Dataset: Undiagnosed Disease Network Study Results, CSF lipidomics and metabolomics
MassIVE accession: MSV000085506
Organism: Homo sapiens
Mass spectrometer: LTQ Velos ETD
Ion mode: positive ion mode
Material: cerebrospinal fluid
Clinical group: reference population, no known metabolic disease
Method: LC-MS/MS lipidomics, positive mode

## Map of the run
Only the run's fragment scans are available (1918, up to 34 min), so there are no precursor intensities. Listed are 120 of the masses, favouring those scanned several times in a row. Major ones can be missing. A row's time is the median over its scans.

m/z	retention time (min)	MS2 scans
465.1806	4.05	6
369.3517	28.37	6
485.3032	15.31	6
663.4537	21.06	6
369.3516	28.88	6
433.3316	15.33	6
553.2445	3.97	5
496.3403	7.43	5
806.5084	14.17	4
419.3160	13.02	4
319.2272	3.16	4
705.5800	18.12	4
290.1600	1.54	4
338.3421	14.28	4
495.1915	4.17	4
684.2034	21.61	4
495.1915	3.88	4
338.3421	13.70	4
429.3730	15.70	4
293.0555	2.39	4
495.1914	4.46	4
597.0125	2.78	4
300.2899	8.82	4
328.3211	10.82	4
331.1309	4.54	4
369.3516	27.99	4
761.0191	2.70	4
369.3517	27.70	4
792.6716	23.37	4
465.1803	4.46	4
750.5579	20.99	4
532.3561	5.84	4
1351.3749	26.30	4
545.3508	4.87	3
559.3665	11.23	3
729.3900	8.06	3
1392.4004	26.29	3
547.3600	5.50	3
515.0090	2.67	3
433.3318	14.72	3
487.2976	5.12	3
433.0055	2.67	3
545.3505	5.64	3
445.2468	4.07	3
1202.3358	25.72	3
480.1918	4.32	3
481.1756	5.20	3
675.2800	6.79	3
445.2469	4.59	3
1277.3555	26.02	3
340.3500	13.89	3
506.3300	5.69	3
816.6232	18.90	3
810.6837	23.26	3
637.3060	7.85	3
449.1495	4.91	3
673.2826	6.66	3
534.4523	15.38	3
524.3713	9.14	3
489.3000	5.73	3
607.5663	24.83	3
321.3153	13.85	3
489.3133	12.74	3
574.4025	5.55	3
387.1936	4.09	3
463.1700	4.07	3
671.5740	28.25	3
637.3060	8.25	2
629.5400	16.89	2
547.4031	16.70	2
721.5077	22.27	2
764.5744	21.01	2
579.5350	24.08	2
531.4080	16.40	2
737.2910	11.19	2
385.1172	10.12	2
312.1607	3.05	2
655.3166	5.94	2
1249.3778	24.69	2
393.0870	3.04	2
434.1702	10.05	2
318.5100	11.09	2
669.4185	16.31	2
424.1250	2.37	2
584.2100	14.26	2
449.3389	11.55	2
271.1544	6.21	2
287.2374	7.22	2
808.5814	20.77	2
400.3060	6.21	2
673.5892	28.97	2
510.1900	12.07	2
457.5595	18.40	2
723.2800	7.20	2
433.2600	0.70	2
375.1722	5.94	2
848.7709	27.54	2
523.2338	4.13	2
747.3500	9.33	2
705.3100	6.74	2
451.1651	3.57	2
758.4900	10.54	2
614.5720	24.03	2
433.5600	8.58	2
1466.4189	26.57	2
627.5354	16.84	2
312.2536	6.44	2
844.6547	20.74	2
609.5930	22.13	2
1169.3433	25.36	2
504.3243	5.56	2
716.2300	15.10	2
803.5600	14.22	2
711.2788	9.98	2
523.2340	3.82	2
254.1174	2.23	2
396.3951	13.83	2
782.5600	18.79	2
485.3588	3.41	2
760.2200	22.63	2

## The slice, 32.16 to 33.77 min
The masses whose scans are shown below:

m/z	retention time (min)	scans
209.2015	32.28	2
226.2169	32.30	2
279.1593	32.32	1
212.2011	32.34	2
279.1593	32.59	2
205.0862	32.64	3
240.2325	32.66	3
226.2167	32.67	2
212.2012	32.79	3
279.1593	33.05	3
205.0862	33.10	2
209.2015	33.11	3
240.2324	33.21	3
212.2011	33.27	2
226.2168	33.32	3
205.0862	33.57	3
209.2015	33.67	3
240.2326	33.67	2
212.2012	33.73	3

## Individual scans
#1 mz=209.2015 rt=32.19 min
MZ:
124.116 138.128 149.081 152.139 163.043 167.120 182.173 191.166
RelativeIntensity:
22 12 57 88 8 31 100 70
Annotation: Ion formula probably C13H25N2+. A better scan would help confirm this.

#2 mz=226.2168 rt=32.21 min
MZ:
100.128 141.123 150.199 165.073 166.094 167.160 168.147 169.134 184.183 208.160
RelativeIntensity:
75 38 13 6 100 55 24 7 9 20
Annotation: Ion formula probably C14H28NO+. A better scan would help confirm this. Much of the strong signal is not assigned to this ion.

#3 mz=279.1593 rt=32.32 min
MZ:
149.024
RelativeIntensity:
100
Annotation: C16H23O4+; most likely C16H22O4 as [M+H]+. No structure assigned. Confidence 0.86.
Structure candidates for C16H22O4 [M+H]+, most likely first: Dibutyl phthalate, CCCCOC(=O)c1ccccc1C(=O)OCCCC (0.30); Octyl hydrogen phthalate, CCCCCCCCOC(=O)c1ccccc1C(=O)O (0.07); Diisobutyl phthalate, CC(C)COC(=O)c1ccccc1C(=O)OCC(C)C (0.07); other (0.56)
Peaks: 149.024 = C8H5O3+

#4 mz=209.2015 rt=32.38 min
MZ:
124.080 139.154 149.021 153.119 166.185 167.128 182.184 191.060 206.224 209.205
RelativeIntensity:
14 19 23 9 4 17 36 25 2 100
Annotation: Ion formula probably C13H25N2+. A better scan would help confirm this.

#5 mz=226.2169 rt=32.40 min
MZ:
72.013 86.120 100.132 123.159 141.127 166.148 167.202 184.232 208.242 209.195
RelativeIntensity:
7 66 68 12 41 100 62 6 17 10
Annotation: Ion formula probably C14H28NO+. A better scan would help confirm this.

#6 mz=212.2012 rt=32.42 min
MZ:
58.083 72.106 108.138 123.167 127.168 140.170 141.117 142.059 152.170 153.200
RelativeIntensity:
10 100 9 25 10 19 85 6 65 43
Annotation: Ion formula probably C13H26NO+. A better scan would help confirm this.

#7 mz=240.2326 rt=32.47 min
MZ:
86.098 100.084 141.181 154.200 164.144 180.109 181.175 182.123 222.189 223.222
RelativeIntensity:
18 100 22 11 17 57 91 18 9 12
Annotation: Ion formula probably C15H30NO+. A better scan would help confirm this.

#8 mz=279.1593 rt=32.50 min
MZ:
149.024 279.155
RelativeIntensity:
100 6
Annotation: C16H23O4+; most likely C16H22O4 as [M+H]+. No structure assigned. Confidence 0.85.
Structure candidates for C16H22O4 [M+H]+, most likely first: Dibutyl phthalate, CCCCOC(=O)c1ccccc1C(=O)OCCCC (0.32); Octyl hydrogen phthalate, CCCCCCCCOC(=O)c1ccccc1C(=O)O (0.07); Diisobutyl phthalate, CC(C)COC(=O)c1ccccc1C(=O)OCC(C)C (0.07); other (0.54)
Peaks: 149.024 = C8H5O3+

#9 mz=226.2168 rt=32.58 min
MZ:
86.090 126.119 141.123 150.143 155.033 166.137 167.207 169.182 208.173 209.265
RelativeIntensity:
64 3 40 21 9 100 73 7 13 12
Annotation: Ion formula probably C14H28NO+. A better scan would help confirm this.

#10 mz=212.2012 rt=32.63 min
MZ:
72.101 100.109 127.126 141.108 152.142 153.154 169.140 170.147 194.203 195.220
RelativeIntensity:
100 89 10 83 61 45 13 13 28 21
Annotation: Ion formula probably C13H26NO+. Much of the strong signal is not assigned to this ion.

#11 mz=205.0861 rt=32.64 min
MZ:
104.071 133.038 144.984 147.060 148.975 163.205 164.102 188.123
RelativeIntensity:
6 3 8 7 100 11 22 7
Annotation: Composition C12H13O3+; not identified further. A better scan would help confirm this. Much of the strong signal is not assigned to this ion.

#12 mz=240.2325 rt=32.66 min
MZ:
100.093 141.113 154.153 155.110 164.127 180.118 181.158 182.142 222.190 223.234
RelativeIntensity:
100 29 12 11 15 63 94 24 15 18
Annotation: Ion formula probably C15H30NO+. A better scan would help confirm this.

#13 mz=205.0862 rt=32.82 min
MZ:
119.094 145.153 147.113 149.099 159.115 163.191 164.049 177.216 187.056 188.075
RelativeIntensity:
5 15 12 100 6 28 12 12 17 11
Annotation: Ion formula probably C12H13O3+. A better scan would help confirm this. Much of the strong signal is not assigned to this ion.

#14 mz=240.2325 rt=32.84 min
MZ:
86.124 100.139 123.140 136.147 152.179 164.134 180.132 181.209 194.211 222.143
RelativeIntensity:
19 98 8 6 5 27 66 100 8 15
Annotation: Ion formula probably C15H30NO+. A better scan would help confirm this.

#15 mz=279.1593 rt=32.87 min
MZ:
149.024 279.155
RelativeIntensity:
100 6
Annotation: C16H23O4+; most likely C16H22O4 as [M+H]+. No structure assigned. Confidence 0.85.
Structure candidates for C16H22O4 [M+H]+, most likely first: Dibutyl phthalate, CCCCOC(=O)c1ccccc1C(=O)OCCCC (0.30); Diisobutyl phthalate, CC(C)COC(=O)c1ccccc1C(=O)OCC(C)C (0.05); Octyl hydrogen phthalate, CCCCCCCCOC(=O)c1ccccc1C(=O)O (0.05); other (0.60)
Peaks: 149.024 = C8H5O3+

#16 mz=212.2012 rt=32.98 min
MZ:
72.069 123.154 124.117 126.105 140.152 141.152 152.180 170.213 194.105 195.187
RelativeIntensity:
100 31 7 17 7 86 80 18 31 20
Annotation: Ion formula probably C13H26NO+.

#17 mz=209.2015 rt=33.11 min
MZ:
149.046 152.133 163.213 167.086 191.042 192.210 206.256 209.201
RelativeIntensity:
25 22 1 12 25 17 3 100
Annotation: Ion formula probably C13H25N2+. A better scan would help confirm this.

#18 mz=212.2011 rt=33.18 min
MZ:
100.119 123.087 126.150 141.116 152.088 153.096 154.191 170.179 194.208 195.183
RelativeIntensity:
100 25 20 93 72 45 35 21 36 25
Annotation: Ion formula probably C13H26NO+. A better scan would help confirm this.

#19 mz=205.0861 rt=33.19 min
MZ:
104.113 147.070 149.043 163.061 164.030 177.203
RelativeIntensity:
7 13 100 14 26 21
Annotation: Reads as siloxane background ion. A better scan would help confirm this. Confidence 0.93.

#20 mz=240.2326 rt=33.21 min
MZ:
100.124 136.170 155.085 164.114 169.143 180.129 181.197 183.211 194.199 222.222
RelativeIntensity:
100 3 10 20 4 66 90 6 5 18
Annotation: Ion formula probably C15H30NO+. A better scan would help confirm this.

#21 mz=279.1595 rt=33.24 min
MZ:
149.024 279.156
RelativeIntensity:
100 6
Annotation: C16H23O4+; most likely C16H22O4 as [M+H]+. No structure assigned. Confidence 0.84.
Structure candidates for C16H22O4 [M+H]+, most likely first: Dibutyl phthalate, CCCCOC(=O)c1ccccc1C(=O)OCCCC (0.31); Diisobutyl phthalate, CC(C)COC(=O)c1ccccc1C(=O)OCC(C)C (0.07); Octyl hydrogen phthalate, CCCCCCCCOC(=O)c1ccccc1C(=O)O (0.06); other (0.56)
Peaks: 149.024 = C8H5O3+

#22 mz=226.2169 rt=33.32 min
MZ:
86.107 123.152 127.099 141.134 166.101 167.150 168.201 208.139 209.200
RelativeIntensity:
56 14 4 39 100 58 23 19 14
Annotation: Ion formula probably C14H28NO+. A better scan would help confirm this.

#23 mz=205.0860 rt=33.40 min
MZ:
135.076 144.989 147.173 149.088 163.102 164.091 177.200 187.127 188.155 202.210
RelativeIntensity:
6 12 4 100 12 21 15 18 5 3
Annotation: Ion formula probably C12H13O3+. A better scan would help confirm this. Much of the strong signal is not assigned to this ion.

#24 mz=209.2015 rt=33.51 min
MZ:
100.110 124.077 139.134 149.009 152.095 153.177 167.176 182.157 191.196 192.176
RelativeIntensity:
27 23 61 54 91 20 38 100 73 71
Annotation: Ion formula probably C13H25N2+. A better scan would help confirm this.

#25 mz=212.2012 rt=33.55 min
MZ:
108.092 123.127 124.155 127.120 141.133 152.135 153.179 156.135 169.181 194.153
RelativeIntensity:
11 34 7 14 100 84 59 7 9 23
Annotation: Ion formula probably C13H26NO+. A better scan would help confirm this.

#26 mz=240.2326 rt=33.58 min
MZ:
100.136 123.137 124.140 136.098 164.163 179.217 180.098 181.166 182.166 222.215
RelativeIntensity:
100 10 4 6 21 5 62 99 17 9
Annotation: Ion formula probably C15H30NO+. A better scan would help confirm this.

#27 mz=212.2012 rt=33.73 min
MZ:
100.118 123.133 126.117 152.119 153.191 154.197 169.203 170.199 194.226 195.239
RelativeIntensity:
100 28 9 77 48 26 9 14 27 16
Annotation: Ion formula probably C13H26NO+. A better scan would help confirm this.

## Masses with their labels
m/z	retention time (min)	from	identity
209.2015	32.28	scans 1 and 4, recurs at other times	tentatively C13H25N2+ (perhaps background, or a peak's tail)
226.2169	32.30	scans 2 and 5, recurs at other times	tentatively C14H28NO+ (the spectrum may be mixed) (perhaps background, or a peak's tail)
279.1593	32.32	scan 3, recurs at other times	probably C16H22O4 [M+H]+ (perhaps background, or a peak's tail)
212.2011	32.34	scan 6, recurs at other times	tentatively C13H26NO+ (perhaps background, or a peak's tail)
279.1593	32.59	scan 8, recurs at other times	probably C16H22O4 [M+H]+ (perhaps background, or a peak's tail)
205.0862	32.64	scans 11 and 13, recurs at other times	probably C12H13O3+ (the spectrum may be mixed) (perhaps background, or a peak's tail)
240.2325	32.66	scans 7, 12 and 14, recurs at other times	tentatively C15H30NO+ (perhaps background, or a peak's tail)
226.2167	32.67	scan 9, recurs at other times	tentatively C14H28NO+ (perhaps background, or a peak's tail)
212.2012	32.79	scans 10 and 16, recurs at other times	tentatively C13H26NO+ (the spectrum may be mixed) (perhaps background, or a peak's tail)
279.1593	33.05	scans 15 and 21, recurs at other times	probably C16H22O4 [M+H]+ (perhaps background, or a peak's tail)
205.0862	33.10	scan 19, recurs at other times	probably a siloxane background ion (perhaps background, or a peak's tail)
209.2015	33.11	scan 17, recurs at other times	tentatively C13H25N2+ (perhaps background, or a peak's tail)
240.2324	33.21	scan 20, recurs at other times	tentatively C15H30NO+ (perhaps background, or a peak's tail)
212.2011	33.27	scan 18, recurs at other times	tentatively C13H26NO+ (perhaps background, or a peak's tail)
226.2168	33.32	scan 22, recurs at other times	tentatively C14H28NO+ (perhaps background, or a peak's tail)
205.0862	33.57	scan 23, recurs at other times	tentatively C12H13O3+ (the spectrum may be mixed) (perhaps background, or a peak's tail)
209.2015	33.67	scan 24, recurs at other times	tentatively C13H25N2+ (perhaps background, or a peak's tail)
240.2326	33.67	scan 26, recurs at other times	tentatively C15H30NO+ (perhaps background, or a peak's tail)
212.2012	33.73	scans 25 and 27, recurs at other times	tentatively C13H26NO+ (perhaps background, or a peak's tail)